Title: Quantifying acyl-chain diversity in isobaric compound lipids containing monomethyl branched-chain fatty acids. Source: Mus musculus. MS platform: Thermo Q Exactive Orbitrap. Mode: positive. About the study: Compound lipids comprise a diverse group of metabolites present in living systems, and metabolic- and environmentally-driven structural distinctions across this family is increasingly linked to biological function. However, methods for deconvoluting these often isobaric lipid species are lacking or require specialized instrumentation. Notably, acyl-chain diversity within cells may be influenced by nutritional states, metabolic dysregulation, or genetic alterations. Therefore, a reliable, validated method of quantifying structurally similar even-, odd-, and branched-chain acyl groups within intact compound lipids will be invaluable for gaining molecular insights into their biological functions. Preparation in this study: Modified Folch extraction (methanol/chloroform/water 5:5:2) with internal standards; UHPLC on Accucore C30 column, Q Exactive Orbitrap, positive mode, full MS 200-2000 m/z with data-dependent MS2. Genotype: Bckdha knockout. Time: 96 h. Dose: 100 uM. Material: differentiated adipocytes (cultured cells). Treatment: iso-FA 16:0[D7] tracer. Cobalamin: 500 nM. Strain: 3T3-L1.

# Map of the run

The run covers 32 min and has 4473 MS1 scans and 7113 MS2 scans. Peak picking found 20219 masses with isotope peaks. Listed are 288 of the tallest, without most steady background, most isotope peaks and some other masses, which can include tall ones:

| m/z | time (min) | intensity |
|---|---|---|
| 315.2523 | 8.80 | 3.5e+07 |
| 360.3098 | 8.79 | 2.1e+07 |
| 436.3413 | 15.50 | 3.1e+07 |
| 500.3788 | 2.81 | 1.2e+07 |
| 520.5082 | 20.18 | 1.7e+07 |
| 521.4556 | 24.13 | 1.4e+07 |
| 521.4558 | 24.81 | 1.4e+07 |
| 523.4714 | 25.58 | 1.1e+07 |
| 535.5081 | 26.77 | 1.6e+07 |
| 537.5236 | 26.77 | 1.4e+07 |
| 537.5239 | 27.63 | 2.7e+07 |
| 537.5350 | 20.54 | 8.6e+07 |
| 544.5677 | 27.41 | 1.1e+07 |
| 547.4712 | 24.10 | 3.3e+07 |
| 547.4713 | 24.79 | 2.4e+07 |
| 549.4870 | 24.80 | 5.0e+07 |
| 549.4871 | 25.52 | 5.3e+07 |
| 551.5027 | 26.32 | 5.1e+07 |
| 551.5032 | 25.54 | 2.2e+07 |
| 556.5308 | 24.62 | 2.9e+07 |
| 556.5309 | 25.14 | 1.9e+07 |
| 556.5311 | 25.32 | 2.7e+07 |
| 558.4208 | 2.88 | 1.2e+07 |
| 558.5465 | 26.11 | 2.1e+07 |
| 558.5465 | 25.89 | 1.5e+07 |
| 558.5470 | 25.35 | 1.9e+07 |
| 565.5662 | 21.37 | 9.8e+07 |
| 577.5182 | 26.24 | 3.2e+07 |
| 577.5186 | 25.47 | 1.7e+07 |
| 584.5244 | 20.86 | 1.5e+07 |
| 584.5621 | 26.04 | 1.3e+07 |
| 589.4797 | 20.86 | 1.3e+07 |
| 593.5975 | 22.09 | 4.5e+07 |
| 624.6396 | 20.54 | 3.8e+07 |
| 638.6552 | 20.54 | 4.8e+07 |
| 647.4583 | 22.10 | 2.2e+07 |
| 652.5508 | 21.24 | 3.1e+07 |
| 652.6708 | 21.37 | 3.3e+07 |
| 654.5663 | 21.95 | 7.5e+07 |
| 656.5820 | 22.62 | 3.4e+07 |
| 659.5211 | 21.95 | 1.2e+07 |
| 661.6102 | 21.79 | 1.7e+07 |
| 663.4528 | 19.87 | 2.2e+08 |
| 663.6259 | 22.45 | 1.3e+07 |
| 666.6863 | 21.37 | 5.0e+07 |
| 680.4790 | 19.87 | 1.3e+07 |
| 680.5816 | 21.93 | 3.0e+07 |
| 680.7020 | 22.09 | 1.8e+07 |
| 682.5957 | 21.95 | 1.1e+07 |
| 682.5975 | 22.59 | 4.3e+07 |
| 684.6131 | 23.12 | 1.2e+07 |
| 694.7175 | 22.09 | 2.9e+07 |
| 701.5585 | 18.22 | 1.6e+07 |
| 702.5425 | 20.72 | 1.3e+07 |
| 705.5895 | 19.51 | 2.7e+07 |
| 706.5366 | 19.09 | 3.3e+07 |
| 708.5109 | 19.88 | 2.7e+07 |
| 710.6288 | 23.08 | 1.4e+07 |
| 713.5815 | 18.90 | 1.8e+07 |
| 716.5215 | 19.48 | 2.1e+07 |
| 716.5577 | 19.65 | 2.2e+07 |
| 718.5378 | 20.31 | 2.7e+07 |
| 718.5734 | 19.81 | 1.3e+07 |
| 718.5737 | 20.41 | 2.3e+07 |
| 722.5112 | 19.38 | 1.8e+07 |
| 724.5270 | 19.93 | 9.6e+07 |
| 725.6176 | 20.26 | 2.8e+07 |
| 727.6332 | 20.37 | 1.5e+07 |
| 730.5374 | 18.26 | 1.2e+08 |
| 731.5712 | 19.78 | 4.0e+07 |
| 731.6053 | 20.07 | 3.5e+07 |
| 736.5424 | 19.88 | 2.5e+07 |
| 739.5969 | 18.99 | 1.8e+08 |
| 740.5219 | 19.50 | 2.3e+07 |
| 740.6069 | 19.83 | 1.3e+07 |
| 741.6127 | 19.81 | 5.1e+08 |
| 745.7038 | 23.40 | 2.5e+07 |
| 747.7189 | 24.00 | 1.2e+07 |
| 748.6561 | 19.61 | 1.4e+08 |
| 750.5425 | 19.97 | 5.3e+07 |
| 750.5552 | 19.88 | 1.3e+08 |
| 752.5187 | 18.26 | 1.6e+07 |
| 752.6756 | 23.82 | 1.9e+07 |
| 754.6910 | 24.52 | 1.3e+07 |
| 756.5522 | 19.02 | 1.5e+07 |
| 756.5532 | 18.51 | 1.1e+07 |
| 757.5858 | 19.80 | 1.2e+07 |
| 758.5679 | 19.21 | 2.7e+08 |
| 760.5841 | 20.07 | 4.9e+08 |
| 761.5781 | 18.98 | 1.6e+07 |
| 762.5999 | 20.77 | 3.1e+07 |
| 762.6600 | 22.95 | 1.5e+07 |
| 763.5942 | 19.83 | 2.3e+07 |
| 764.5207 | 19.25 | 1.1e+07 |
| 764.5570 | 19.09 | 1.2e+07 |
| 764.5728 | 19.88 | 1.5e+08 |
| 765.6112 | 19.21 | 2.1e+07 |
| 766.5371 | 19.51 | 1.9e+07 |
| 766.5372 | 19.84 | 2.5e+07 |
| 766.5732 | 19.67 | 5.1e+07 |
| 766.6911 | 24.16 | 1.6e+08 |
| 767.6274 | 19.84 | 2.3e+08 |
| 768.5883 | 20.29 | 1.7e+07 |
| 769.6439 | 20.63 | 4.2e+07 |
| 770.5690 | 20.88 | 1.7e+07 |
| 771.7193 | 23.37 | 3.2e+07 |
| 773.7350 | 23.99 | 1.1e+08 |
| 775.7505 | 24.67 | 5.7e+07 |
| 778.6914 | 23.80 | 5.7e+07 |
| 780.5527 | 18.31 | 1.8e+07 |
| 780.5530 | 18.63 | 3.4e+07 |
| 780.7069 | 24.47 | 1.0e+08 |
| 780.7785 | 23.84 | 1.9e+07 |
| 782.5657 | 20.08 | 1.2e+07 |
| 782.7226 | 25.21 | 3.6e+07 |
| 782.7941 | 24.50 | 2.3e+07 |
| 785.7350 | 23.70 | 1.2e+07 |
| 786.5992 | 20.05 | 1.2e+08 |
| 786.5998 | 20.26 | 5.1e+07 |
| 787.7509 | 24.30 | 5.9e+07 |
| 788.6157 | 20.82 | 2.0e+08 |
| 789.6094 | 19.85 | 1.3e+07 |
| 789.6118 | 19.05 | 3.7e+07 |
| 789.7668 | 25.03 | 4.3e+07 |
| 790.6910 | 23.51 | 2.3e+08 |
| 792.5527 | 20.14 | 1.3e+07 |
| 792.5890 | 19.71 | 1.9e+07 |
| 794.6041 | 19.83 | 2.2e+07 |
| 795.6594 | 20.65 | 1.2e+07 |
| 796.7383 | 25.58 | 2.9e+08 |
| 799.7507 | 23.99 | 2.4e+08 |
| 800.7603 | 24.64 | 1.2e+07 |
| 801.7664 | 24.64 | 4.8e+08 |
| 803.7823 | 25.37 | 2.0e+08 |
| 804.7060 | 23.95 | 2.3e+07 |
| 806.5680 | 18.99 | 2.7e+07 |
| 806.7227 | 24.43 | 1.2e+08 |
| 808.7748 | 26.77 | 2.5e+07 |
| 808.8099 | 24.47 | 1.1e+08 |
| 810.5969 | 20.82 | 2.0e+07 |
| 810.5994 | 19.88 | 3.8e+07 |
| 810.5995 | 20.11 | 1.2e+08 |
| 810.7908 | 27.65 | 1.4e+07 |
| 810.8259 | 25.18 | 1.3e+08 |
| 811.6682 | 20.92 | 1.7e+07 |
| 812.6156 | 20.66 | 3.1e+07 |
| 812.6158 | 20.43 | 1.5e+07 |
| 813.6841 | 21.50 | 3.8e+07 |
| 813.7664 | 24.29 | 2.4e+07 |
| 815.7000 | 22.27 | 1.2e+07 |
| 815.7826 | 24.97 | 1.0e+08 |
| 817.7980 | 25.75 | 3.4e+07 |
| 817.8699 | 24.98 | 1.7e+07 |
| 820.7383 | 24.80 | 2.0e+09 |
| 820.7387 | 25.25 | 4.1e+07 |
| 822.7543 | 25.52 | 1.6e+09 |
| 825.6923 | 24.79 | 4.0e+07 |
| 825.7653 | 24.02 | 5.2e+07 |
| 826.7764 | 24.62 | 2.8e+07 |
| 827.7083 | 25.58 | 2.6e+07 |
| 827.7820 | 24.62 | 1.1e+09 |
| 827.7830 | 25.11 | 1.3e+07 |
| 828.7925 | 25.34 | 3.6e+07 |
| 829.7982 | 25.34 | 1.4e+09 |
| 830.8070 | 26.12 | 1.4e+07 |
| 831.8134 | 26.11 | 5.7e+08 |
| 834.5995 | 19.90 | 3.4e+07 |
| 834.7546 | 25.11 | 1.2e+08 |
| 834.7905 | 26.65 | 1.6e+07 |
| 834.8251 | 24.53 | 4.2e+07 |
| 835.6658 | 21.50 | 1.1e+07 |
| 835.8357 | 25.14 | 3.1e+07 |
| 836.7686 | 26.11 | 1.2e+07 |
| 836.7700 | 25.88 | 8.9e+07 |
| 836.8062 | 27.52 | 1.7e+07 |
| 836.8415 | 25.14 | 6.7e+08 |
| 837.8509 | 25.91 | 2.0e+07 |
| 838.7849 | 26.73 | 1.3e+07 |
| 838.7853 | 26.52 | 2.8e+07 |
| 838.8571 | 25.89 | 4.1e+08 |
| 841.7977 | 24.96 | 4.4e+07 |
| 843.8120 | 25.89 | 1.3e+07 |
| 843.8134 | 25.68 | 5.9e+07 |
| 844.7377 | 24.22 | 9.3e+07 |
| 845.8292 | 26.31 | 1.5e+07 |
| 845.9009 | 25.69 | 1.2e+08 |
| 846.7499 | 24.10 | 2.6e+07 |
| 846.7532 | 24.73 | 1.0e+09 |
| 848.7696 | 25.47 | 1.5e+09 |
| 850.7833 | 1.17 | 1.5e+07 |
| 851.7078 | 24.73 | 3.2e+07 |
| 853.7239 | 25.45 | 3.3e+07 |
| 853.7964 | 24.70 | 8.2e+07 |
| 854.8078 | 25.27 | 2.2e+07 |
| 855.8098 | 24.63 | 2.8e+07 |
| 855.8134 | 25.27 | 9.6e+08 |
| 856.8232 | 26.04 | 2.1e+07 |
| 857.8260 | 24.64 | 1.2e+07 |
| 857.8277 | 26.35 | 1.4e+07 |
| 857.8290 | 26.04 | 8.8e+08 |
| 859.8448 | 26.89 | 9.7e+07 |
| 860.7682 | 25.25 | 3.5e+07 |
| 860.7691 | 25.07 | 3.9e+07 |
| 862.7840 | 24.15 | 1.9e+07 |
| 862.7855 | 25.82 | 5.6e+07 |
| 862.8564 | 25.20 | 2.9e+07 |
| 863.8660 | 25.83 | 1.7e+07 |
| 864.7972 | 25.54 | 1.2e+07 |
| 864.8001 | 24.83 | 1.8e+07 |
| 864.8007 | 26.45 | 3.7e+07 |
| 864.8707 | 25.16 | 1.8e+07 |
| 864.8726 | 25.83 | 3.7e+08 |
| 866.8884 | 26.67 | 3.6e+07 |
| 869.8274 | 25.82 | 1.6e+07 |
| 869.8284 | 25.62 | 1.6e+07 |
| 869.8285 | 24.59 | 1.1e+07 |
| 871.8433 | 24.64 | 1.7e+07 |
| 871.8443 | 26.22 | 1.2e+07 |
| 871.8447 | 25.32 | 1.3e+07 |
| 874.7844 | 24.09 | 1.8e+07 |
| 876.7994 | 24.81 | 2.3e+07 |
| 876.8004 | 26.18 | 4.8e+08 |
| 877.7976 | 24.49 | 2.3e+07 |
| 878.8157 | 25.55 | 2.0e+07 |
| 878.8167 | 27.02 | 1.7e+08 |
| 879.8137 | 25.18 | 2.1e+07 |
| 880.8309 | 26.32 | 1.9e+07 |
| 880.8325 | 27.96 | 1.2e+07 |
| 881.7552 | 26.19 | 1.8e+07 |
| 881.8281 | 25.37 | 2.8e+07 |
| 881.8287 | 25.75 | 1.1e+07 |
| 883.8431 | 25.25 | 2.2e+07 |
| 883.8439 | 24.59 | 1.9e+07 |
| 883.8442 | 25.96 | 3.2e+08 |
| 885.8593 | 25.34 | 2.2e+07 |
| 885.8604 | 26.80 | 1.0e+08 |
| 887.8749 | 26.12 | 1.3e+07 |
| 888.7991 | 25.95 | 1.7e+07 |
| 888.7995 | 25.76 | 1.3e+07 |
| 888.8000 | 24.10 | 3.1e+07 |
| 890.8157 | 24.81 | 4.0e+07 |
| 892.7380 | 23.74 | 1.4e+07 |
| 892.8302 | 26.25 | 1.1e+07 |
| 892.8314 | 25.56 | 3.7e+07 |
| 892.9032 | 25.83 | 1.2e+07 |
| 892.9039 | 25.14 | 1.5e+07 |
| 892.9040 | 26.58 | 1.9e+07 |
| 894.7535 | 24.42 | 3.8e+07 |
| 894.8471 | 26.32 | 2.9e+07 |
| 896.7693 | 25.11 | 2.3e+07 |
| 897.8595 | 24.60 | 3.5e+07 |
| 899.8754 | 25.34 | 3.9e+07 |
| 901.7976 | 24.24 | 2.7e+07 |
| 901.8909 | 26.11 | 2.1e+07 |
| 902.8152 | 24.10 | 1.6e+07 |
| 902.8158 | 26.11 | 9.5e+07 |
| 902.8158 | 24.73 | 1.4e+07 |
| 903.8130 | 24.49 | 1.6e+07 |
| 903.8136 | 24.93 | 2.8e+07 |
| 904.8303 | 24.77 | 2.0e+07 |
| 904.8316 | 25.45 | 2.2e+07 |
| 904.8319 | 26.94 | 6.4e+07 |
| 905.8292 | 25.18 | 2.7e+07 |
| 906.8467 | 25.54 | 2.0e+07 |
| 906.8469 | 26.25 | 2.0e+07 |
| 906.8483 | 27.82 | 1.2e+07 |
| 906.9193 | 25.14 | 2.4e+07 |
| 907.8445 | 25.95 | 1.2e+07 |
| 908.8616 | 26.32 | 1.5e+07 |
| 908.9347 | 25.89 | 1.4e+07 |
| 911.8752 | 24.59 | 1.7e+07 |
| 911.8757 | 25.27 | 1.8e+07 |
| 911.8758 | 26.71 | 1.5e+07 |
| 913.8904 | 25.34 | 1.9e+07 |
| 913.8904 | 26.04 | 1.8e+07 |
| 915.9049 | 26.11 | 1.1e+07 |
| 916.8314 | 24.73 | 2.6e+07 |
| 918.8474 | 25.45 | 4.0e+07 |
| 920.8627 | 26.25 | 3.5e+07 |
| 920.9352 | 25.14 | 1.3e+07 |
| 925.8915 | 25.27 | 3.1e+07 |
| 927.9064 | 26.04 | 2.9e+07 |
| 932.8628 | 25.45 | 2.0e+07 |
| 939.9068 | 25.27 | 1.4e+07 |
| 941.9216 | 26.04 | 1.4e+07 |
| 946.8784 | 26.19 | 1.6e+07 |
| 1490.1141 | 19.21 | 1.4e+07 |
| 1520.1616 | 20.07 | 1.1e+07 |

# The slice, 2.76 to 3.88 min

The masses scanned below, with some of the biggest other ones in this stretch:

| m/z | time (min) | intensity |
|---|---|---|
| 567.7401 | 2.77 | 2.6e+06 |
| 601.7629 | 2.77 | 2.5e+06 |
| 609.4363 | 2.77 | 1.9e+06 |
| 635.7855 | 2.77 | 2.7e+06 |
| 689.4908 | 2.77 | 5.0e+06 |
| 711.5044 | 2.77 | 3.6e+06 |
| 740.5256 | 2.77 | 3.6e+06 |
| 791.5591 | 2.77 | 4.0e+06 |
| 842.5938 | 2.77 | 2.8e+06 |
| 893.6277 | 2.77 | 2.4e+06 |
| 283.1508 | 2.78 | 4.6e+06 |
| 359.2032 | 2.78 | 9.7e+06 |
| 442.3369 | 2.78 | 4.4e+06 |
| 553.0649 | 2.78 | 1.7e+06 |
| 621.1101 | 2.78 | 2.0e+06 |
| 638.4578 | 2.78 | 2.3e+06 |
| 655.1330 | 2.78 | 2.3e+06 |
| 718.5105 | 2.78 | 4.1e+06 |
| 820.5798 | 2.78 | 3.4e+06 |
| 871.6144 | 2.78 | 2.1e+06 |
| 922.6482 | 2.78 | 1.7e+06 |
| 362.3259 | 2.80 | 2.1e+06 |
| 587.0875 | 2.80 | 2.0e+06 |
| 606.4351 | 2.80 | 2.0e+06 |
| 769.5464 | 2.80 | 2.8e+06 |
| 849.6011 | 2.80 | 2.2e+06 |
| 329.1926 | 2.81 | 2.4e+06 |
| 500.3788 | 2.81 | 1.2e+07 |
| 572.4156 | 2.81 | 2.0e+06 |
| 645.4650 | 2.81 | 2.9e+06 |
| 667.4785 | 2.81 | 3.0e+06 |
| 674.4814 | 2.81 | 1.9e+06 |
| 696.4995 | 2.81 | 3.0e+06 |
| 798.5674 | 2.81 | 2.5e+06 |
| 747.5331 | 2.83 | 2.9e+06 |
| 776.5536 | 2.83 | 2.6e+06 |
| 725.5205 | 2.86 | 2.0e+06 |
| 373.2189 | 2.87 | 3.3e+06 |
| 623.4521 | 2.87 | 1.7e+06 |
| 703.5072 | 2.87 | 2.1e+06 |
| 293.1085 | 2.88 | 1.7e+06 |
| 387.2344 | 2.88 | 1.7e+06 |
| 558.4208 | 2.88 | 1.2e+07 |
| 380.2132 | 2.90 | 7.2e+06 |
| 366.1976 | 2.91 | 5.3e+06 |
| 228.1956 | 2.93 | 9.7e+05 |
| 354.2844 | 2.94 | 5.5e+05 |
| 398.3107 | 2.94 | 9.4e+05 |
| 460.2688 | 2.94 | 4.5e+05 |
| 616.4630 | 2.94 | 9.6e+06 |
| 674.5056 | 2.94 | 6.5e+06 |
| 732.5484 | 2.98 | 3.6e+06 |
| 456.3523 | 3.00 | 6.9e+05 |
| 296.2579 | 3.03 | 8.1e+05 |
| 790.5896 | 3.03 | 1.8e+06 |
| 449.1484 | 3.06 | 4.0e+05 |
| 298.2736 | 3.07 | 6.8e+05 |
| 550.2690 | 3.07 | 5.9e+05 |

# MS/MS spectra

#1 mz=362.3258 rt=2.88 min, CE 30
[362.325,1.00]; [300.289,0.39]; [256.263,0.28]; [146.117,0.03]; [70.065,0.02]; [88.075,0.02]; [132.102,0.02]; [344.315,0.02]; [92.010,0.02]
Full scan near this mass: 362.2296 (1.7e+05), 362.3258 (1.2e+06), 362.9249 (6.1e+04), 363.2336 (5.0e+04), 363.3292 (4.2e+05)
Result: Likely formula C20H43NO4 ([M+H]+, ion C20H44NO4+). Class: Organonitrogen compounds.
Structure candidates for C20H43NO4 [M+H]+, most likely first: CCCCCCCCCCCCN(CCOCCO)CCOCCO (0.36) | none of these (0.64)
Annotated peaks: 362.325 = precursor | 344.315 = C20H42NO3+ | 300.289 = C18H38NO2+ | 256.263 = C16H34NO+ | 146.117 = C7H16NO2+ | 132.102 = C6H14NO2+ | 88.075 = C4H10NO+ | 70.065 = C4H8N+

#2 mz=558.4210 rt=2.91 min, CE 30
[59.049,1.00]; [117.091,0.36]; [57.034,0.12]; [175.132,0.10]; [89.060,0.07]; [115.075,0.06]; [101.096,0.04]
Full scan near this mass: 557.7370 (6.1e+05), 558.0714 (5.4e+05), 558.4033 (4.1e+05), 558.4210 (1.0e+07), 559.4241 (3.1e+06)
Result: [M+NH4]+ of C27H56O10: PPG (9), CC(O)COC(C)COC(C)COC(C)COC(C)COC(C)COC(C)COC(C)COC(C)CO. Class: Organooxygen compounds.
Structure candidates for C27H56O10 [M+NH4]+, most likely first: PPG (9), CC(O)COC(C)COC(C)COC(C)COC(C)COC(C)COC(C)COC(C)COC(C)CO (0.96) | none of these (0.04)
Annotated peaks: 175.132 = C9H19O3+ | 117.091 = C6H13O2+ | 115.075 = C6H11O2+ | 101.096 = C6H13O+ | 89.060 = C4H9O2+ | 59.049 = C3H7O+ | 57.034 = C3H5O+

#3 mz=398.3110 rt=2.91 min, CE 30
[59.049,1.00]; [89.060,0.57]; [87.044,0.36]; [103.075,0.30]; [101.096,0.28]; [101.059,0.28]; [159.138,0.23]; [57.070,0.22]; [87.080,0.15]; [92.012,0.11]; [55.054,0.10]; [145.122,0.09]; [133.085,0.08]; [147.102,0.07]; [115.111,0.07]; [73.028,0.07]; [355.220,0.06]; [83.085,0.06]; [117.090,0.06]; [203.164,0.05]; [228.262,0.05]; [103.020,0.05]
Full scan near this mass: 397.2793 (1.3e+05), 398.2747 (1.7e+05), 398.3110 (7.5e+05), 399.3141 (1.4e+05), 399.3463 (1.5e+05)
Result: Likely formula C19H40O7 ([M+NH4]+, ion C19H44NO7+). Class: Organooxygen compounds.
Structure candidates for C19H40O7 [M+NH4]+, most likely first: CCCCOCCOCCOCCOCCOCCOCCOCCC (0.11) | none of these (0.89)
Annotated peaks: 203.164 = C11H23O3+ | 159.138 = C9H19O2+ | 147.102 = C7H15O3+ | 145.122 = C8H17O2+ | 133.085 = C6H13O3+ | 117.090 = C6H13O2+ | 115.111 = C7H15O+ | 103.075 = C5H11O2+ | 101.096 = C6H13O+ | 101.059 = C5H9O2+ | 89.060 = C4H9O2+ | 87.080 = C5H11O+ | 87.044 = C4H7O2+ | 83.085 = C6H11+ | 73.028 = C3H5O2+ | 59.049 = C3H7O+ | 57.070 = C4H9+ | 55.054 = C4H7+

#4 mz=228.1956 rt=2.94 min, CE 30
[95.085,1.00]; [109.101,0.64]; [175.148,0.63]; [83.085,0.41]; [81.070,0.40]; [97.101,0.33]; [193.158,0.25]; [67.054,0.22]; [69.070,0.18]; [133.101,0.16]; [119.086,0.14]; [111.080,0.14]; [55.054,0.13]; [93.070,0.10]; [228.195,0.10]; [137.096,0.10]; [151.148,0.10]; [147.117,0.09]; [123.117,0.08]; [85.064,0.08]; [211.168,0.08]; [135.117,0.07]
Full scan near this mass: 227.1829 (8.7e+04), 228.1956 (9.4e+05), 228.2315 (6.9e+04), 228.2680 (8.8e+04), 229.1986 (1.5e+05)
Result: The ion is C13H26NO2+.
Annotated peaks: 228.195 = precursor | 211.168 = C13H23O2+ | 193.158 = C13H21O+ | 175.148 = C13H19+ | 151.148 = C11H19+ | 147.117 = C11H15+ | 135.117 = C10H15+ | 133.101 = C10H13+ | 123.117 = C9H15+ | 119.086 = C9H11+ | 111.080 = C7H11O+ | 109.101 = C8H13+ | 97.101 = C7H13+ | 95.085 = C7H11+ | 93.070 = C7H9+ | 85.064 = C5H9O+ | 83.085 = C6H11+ | 81.070 = C6H9+ | 69.070 = C5H9+ | 67.054 = C5H7+ | 55.054 = C4H7+

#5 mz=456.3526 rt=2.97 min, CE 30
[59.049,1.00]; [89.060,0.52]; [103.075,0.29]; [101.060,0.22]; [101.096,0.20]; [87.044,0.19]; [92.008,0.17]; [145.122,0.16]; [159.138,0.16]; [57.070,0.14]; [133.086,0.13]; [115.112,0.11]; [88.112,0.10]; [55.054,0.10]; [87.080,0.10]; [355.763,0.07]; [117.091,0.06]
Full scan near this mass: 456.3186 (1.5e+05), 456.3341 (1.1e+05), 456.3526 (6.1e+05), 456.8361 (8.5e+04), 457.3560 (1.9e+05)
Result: Likely formula C22H46O8 ([M+NH4]+, ion C22H50NO8+). Class: Organooxygen compounds.
Annotated peaks: 159.138 = C9H19O2+ | 145.122 = C8H17O2+ | 133.086 = C6H13O3+ | 117.091 = C6H13O2+ | 115.112 = C7H15O+ | 103.075 = C5H11O2+ | 101.096 = C6H13O+ | 101.060 = C5H9O2+ | 89.060 = C4H9O2+ | 87.080 = C5H11O+ | 87.044 = C4H7O2+ | 59.049 = C3H7O+ | 57.070 = C4H9+ | 55.054 = C4H7+

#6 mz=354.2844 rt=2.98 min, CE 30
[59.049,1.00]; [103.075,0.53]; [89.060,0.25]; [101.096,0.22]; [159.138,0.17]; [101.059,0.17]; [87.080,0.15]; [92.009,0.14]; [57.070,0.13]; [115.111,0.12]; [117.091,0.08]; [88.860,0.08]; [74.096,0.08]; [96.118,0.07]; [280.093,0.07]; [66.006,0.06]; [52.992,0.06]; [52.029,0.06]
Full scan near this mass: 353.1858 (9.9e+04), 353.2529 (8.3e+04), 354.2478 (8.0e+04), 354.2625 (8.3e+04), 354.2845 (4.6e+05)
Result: Likely formula C17H36O6 ([M+NH4]+, ion C17H40NO6+). Class: Organooxygen compounds.
Annotated peaks: 159.138 = C9H19O2+ | 117.091 = C6H13O2+ | 115.111 = C7H15O+ | 103.075 = C5H11O2+ | 101.096 = C6H13O+ | 101.059 = C5H9O2+ | 89.060 = C4H9O2+ | 87.080 = C5H11O+ | 59.049 = C3H7O+ | 57.070 = C4H9+

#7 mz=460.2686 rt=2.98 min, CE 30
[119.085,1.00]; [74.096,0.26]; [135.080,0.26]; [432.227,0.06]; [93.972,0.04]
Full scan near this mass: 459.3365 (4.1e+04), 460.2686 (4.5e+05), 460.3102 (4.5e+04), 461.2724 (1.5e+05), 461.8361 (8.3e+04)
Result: Ranked ion formulas (unconfirmed): C26H38NO6+, score 0.84. Under C26H38NO6+: fragments: 135.080 C9H11O+, 119.085 C9H11+, 74.096 C4H12N+.

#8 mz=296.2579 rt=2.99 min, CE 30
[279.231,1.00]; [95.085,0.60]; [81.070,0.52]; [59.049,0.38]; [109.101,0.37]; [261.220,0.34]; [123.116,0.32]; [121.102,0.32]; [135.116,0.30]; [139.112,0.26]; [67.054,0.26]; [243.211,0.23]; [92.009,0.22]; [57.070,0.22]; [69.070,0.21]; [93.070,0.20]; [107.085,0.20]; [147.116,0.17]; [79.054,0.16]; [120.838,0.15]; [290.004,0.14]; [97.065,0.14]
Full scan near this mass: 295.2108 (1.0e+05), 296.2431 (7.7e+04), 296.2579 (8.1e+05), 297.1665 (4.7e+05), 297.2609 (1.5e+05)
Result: The ion is C18H34NO2+.
Annotated peaks: 279.231 = C18H31O2+ | 261.220 = C18H29O+ | 243.211 = C18H27+ | 147.116 = C11H15+ | 139.112 = C9H15O+ | 135.116 = C10H15+ | 123.116 = C9H15+ | 121.102 = C9H13+ | 109.101 = C8H13+ | 107.085 = C8H11+ | 97.065 = C6H9O+ | 95.085 = C7H11+ | 93.070 = C7H9+ | 81.070 = C6H9+ | 79.054 = C6H7+ | 69.070 = C5H9+ | 67.054 = C5H7+ | 59.049 = C3H7O+ | 57.070 = C4H9+

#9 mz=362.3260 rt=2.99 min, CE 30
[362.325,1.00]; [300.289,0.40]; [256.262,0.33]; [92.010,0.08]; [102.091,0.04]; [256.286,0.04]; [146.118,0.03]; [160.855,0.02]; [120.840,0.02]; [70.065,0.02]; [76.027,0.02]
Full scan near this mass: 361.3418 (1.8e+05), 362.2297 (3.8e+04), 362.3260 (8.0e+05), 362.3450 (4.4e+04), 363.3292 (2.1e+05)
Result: The ion is C20H44NO4+. Class: Organonitrogen compounds.
Annotated peaks: 362.325 = precursor | 300.289 = C18H38NO2+ | 256.262 = C16H34NO+ | 146.118 = C7H16NO2+ | 102.091 = C5H12NO+ | 70.065 = C4H8N+

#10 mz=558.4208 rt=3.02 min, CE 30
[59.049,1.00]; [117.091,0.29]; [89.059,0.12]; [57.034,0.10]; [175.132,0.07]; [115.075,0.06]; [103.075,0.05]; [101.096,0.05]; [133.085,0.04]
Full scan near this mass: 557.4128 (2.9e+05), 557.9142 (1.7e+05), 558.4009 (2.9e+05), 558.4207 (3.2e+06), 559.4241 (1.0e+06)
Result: [M+NH4]+ of C27H56O10: PPG (9), CC(O)COC(C)COC(C)COC(C)COC(C)COC(C)COC(C)COC(C)COC(C)CO. Class: Organooxygen compounds.
Structure candidates for C27H56O10 [M+NH4]+, most likely first: PPG (9), CC(O)COC(C)COC(C)COC(C)COC(C)COC(C)COC(C)COC(C)COC(C)CO (0.94) | none of these (0.06)
Annotated peaks: 175.132 = C9H19O3+ | 133.085 = C6H13O3+ | 117.091 = C6H13O2+ | 115.075 = C6H11O2+ | 103.075 = C5H11O2+ | 101.096 = C6H13O+ | 89.059 = C4H9O2+ | 59.049 = C3H7O+ | 57.034 = C3H5O+

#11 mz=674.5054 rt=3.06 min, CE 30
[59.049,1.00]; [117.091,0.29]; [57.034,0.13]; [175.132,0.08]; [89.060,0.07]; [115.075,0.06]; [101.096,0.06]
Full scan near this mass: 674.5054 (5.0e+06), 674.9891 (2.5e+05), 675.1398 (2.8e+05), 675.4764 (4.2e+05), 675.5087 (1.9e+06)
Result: [M+NH4]+ of C33H68O12: PPG (11), CC(O)COC(C)COC(C)COC(C)COC(C)COC(C)COC(C)COC(C)COC(C)COC(C)COC(C)CO.
Structure candidates for C33H68O12 [M+NH4]+, most likely first: PPG (11), CC(O)COC(C)COC(C)COC(C)COC(C)COC(C)COC(C)COC(C)COC(C)COC(C)COC(C)CO (0.93) | none of these (0.07)
Annotated peaks: 175.132 = C9H19O3+ | 117.091 = C6H13O2+ | 115.075 = C6H11O2+ | 101.096 = C6H13O+ | 89.060 = C4H9O2+ | 59.049 = C3H7O+ | 57.034 = C3H5O+

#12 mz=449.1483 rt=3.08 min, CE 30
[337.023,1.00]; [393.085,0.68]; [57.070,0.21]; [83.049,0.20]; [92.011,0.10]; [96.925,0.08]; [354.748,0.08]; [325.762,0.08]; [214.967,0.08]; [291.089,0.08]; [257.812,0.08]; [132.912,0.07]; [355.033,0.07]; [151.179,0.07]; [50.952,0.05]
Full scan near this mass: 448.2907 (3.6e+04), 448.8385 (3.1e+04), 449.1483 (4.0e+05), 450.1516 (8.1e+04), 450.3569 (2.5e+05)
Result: Mass differences fit C4H8 to 393.085. Fragments with one fitting formula: 83.049 C5H7O+, 57.070 C4H9+. Ranked ion formulas (unconfirmed): C20H25N4O6S+, score 0.40.

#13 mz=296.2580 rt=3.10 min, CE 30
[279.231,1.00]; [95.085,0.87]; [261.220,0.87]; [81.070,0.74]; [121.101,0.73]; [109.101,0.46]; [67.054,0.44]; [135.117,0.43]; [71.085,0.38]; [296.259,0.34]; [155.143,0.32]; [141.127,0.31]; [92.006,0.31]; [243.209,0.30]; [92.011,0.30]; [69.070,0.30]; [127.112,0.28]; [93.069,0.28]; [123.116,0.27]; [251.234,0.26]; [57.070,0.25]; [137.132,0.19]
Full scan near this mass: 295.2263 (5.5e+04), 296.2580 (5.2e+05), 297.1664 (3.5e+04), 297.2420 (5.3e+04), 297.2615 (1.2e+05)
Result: The ion is C18H34NO2+.
Annotated peaks: 296.259 = precursor | 279.231 = C18H31O2+ | 261.220 = C18H29O+ | 243.209 = C18H27+ | 155.143 = C10H19O+ | 141.127 = C9H17O+ | 137.132 = C10H17+ | 135.117 = C10H15+ | 127.112 = C8H15O+ | 123.116 = C9H15+ | 121.101 = C9H13+ | 109.101 = C8H13+ | 95.085 = C7H11+ | 93.069 = C7H9+ | 81.070 = C6H9+ | 71.085 = C5H11+ | 69.070 = C5H9+ | 67.054 = C5H7+ | 57.070 = C4H9+

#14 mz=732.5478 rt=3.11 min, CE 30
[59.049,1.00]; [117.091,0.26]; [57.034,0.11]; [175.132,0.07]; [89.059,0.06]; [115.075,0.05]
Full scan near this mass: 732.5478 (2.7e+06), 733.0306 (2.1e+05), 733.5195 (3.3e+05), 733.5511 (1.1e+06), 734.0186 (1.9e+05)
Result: [M+NH4]+ of C36H74O13: PPG (12), CC(O)COC(C)COC(C)COC(C)COC(C)COC(C)COC(C)COC(C)COC(C)COC(C)COC(C)COC(C)CO.
Structure candidates for C36H74O13 [M+NH4]+, most likely first: PPG (12), CC(O)COC(C)COC(C)COC(C)COC(C)COC(C)COC(C)COC(C)COC(C)COC(C)COC(C)COC(C)CO (0.94) | none of these (0.06)
Annotated peaks: 175.132 = C9H19O3+ | 117.091 = C6H13O2+ | 115.075 = C6H11O2+ | 89.059 = C4H9O2+ | 59.049 = C3H7O+ | 57.034 = C3H5O+

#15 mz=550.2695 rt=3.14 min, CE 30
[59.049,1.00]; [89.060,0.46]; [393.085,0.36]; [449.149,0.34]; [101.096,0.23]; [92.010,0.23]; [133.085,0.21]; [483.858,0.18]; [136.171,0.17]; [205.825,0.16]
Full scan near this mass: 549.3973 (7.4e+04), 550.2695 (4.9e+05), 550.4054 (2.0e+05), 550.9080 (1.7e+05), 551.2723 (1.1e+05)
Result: Fragments with one fitting formula: 101.096 C6H13O+, 89.060 C4H9O2+, 59.049 C3H7O+. Possible markers: 89.060 (polyethylene glycol unit).

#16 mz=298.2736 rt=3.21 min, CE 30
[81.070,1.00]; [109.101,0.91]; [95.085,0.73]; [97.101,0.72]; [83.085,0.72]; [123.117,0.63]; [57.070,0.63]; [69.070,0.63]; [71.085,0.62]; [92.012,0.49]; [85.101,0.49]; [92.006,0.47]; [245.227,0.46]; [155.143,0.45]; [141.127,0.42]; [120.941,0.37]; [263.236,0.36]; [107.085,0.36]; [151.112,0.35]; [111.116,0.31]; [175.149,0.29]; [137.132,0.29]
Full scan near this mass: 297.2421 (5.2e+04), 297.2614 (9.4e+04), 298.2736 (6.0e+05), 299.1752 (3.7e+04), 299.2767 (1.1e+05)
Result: The ion is C18H36NO2+.
Annotated peaks: 263.236 = C18H31O+ | 155.143 = C10H19O+ | 151.112 = C10H15O+ | 141.127 = C9H17O+ | 137.132 = C10H17+ | 123.117 = C9H15+ | 111.116 = C8H15+ | 109.101 = C8H13+ | 107.085 = C8H11+ | 97.101 = C7H13+ | 95.085 = C7H11+ | 85.101 = C6H13+ | 83.085 = C6H11+ | 81.070 = C6H9+ | 71.085 = C5H11+ | 69.070 = C5H9+ | 57.070 = C4H9+

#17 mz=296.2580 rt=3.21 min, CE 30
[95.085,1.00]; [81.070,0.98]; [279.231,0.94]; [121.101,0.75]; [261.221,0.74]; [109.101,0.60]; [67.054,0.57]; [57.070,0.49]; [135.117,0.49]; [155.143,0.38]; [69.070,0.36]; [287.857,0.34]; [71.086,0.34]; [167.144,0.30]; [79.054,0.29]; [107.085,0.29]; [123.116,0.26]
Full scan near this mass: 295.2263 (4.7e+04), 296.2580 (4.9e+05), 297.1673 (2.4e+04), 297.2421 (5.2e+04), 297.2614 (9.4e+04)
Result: The ion is C18H34NO2+.
Annotated peaks: 279.231 = C18H31O2+ | 261.221 = C18H29O+ | 155.143 = C10H19O+ | 135.117 = C10H15+ | 123.116 = C9H15+ | 121.101 = C9H13+ | 109.101 = C8H13+ | 107.085 = C8H11+ | 95.085 = C7H11+ | 81.070 = C6H9+ | 79.054 = C6H7+ | 71.086 = C5H11+ | 69.070 = C5H9+ | 67.054 = C5H7+ | 57.070 = C4H9+

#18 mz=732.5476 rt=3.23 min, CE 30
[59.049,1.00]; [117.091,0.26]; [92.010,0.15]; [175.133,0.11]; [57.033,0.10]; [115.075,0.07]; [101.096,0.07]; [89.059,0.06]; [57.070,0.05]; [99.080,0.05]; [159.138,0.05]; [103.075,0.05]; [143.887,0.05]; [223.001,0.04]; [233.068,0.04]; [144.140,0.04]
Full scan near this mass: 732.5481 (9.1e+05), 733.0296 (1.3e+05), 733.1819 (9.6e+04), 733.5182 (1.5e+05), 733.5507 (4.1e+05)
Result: [M+NH4]+ of C36H74O13: PPG (12), CC(O)COC(C)COC(C)COC(C)COC(C)COC(C)COC(C)COC(C)COC(C)COC(C)COC(C)COC(C)CO. Class: Organooxygen compounds.
Structure candidates for C36H74O13 [M+NH4]+, most likely first: PPG (12), CC(O)COC(C)COC(C)COC(C)COC(C)COC(C)COC(C)COC(C)COC(C)COC(C)COC(C)COC(C)CO (0.91) | none of these (0.09)
Annotated peaks: 175.133 = C9H19O3+ | 159.138 = C9H19O2+ | 117.091 = C6H13O2+ | 115.075 = C6H11O2+ | 103.075 = C5H11O2+ | 101.096 = C6H13O+ | 99.080 = C6H11O+ | 89.059 = C4H9O2+ | 59.049 = C3H7O+ | 57.070 = C4H9+ | 57.033 = C3H5O+

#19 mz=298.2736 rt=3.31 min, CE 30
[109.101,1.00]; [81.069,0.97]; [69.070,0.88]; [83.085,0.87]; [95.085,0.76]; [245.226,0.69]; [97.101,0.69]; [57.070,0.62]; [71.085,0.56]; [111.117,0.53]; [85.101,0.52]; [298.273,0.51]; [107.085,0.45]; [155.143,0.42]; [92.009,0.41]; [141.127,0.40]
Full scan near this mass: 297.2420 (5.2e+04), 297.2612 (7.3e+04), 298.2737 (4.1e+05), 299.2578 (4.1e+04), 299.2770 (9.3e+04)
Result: The ion is C18H36NO2+.
Annotated peaks: 298.273 = precursor | 245.226 = C18H29+ | 155.143 = C10H19O+ | 141.127 = C9H17O+ | 111.117 = C8H15+ | 109.101 = C8H13+ | 107.085 = C8H11+ | 97.101 = C7H13+ | 95.085 = C7H11+ | 85.101 = C6H13+ | 83.085 = C6H11+ | 81.069 = C6H9+ | 71.085 = C5H11+ | 69.070 = C5H9+ | 57.070 = C4H9+

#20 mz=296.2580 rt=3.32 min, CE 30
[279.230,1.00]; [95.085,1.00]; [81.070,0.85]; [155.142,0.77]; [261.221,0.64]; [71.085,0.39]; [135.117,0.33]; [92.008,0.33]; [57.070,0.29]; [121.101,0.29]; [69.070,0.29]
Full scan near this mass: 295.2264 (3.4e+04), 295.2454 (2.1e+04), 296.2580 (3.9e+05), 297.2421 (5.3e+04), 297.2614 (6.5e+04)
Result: The ion is C18H34NO2+.
Annotated peaks: 279.230 = C18H31O2+ | 261.221 = C18H29O+ | 155.142 = C10H19O+ | 135.117 = C10H15+ | 121.101 = C9H13+ | 95.085 = C7H11+ | 81.070 = C6H9+ | 71.085 = C5H11+ | 69.070 = C5H9+ | 57.070 = C4H9+

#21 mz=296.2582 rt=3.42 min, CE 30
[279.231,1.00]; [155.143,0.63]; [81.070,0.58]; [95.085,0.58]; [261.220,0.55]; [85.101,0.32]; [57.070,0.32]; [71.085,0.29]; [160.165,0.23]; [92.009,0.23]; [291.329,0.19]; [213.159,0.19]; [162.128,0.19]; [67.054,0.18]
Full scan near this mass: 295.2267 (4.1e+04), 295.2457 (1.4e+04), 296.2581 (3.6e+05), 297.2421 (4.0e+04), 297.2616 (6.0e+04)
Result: The ion is C18H34NO2+.
Annotated peaks: 279.231 = C18H31O2+ | 261.220 = C18H29O+ | 155.143 = C10H19O+ | 95.085 = C7H11+ | 85.101 = C6H13+ | 81.070 = C6H9+ | 71.085 = C5H11+ | 67.054 = C5H7+ | 57.070 = C4H9+

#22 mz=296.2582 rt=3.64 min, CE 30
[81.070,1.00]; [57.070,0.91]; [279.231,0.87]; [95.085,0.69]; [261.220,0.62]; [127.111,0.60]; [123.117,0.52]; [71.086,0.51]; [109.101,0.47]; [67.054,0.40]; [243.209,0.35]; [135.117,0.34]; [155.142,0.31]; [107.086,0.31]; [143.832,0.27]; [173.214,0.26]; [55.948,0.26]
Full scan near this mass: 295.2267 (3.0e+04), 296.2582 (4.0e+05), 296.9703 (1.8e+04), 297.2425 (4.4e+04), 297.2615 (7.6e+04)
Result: The ion is C18H34NO2+.
Annotated peaks: 279.231 = C18H31O2+ | 261.220 = C18H29O+ | 243.209 = C18H27+ | 155.142 = C10H19O+ | 135.117 = C10H15+ | 127.111 = C8H15O+ | 123.117 = C9H15+ | 109.101 = C8H13+ | 107.086 = C8H11+ | 95.085 = C7H11+ | 81.070 = C6H9+ | 71.086 = C5H11+ | 67.054 = C5H7+ | 57.070 = C4H9+

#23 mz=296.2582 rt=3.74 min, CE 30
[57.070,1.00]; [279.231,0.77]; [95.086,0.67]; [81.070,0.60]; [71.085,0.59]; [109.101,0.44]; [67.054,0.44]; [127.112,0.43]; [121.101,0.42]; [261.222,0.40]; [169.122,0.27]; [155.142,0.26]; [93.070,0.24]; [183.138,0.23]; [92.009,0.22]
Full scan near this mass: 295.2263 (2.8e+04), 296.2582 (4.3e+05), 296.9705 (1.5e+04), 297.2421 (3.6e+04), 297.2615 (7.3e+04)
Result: The ion is C18H34NO2+.
Annotated peaks: 279.231 = C18H31O2+ | 183.138 = C11H19O2+ | 169.122 = C10H17O2+ | 155.142 = C10H19O+ | 127.112 = C8H15O+ | 121.101 = C9H13+ | 109.101 = C8H13+ | 95.086 = C7H11+ | 93.070 = C7H9+ | 81.070 = C6H9+ | 71.085 = C5H11+ | 67.054 = C5H7+ | 57.070 = C4H9+

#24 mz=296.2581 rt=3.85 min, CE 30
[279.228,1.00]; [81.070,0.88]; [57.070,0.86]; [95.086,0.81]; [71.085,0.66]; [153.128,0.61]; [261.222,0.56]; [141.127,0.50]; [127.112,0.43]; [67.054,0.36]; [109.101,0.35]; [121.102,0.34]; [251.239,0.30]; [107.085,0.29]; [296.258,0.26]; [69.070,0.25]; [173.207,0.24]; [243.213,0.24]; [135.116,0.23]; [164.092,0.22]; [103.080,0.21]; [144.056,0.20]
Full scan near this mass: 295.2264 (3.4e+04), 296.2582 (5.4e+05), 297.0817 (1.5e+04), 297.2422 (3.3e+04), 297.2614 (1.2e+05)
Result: The ion is C18H34NO2+.
Annotated peaks: 296.258 = precursor | 141.127 = C9H17O+ | 135.116 = C10H15+ | 127.112 = C8H15O+ | 121.102 = C9H13+ | 109.101 = C8H13+ | 107.085 = C8H11+ | 95.086 = C7H11+ | 81.070 = C6H9+ | 71.085 = C5H11+ | 69.070 = C5H9+ | 67.054 = C5H7+ | 57.070 = C4H9+

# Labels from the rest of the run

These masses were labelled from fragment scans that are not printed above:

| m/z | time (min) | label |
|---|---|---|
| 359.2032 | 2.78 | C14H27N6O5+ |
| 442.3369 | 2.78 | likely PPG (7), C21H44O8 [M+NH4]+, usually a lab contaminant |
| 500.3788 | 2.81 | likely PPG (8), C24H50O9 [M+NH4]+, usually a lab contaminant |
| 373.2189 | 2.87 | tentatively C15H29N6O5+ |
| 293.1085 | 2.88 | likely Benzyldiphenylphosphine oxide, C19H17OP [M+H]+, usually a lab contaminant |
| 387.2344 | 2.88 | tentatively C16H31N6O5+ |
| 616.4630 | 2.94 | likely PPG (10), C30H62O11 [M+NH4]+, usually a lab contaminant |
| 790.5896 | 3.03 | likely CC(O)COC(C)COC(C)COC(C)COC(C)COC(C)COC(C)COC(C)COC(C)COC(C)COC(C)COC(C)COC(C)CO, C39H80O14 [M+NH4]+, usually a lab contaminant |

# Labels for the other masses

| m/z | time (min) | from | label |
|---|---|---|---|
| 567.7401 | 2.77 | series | likely a PEG-type polymer or detergent, in a series 44.026 Da apart in neutral mass |
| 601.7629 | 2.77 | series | likely a PEG-type polymer or detergent, in a series 44.026 Da apart in neutral mass |
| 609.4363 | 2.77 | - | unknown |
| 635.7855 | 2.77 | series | likely a PEG-type polymer or detergent, in a series 44.026 Da apart in neutral mass |
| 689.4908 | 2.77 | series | likely a PEG-type polymer or detergent, in a series 44.026 Da apart in neutral mass |
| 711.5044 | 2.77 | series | likely a PEG-type polymer or detergent, in a series 44.026 Da apart in neutral mass |
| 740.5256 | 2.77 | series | likely a PEG-type polymer or detergent, in a series 44.026 Da apart in neutral mass |
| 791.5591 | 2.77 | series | likely a PEG-type polymer or detergent, in a series 44.026 Da apart in neutral mass |
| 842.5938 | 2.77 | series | likely a PEG-type polymer or detergent, in a series 44.026 Da apart in neutral mass |
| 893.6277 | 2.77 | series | likely a PEG-type polymer or detergent, in a series 44.026 Da apart in neutral mass |
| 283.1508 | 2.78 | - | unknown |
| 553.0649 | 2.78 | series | likely a PEG-type polymer or detergent, in a series 44.026 Da apart in neutral mass |
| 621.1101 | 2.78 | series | likely a PEG-type polymer or detergent, in a series 44.026 Da apart in neutral mass |
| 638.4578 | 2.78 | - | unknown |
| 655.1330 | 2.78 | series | likely a PEG-type polymer or detergent, in a series 44.026 Da apart in neutral mass |
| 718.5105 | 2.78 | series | likely a PEG-type polymer or detergent, in a series 44.026 Da apart in neutral mass |
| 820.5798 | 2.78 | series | likely a PEG-type polymer or detergent, in a series 44.026 Da apart in neutral mass |
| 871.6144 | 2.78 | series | likely a PEG-type polymer or detergent, in a series 44.026 Da apart in neutral mass |
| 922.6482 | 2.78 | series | likely a PEG-type polymer or detergent, in a series 44.026 Da apart in neutral mass |
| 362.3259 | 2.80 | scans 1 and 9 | probably C20H43NO4 [M+H]+ |
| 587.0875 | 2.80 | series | likely a PEG-type polymer or detergent, in a series 44.026 Da apart in neutral mass |
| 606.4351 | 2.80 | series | likely a PEG-type polymer or detergent, in a series 44.026 Da apart in neutral mass |
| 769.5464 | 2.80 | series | likely a PEG-type polymer or detergent, in a series 44.026 Da apart in neutral mass |
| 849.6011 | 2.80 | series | likely a PEG-type polymer or detergent, in a series 44.026 Da apart in neutral mass |
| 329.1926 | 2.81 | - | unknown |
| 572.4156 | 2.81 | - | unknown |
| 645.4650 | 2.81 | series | likely a PEG-type polymer or detergent, in a series 44.026 Da apart in neutral mass |
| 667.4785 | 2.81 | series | likely a PEG-type polymer or detergent, in a series 44.026 Da apart in neutral mass |
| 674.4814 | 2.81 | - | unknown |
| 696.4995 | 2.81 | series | likely a PEG-type polymer or detergent, in a series 44.026 Da apart in neutral mass |
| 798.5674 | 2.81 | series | likely a PEG-type polymer or detergent, in a series 44.026 Da apart in neutral mass |
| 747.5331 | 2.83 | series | likely a PEG-type polymer or detergent, in a series 44.026 Da apart in neutral mass |
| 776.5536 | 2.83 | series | likely a PEG-type polymer or detergent, in a series 44.026 Da apart in neutral mass |
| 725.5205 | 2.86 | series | likely a PEG-type polymer or detergent, in a series 44.026 Da apart in neutral mass |
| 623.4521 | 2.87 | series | likely a PEG-type polymer or detergent, in a series 44.026 Da apart in neutral mass |
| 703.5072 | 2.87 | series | likely a PEG-type polymer or detergent, in a series 44.026 Da apart in neutral mass |
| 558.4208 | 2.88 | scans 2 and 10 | PPG (9), C27H56O10 [M+NH4]+, usually a lab contaminant |
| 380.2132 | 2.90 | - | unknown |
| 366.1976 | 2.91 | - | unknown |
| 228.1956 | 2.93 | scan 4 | C13H26NO2+ |
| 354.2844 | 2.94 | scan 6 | probably C17H36O6 [M+NH4]+ |
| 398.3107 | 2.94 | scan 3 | probably C19H40O7 [M+NH4]+ |
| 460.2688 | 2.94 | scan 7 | unknown |
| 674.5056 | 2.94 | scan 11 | PPG (11), C33H68O12 [M+NH4]+, usually a lab contaminant |
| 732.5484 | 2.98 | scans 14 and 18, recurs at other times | PPG (12), C36H74O13 [M+NH4]+, usually a lab contaminant (perhaps background, or a peak's tail) |
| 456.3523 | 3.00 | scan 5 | probably C22H46O8 [M+NH4]+ |
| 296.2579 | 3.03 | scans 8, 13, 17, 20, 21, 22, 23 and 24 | C18H34NO2+ |
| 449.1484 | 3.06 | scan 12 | unknown |
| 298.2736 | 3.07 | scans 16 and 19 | C18H36NO2+ |
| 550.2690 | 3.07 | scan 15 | unknown |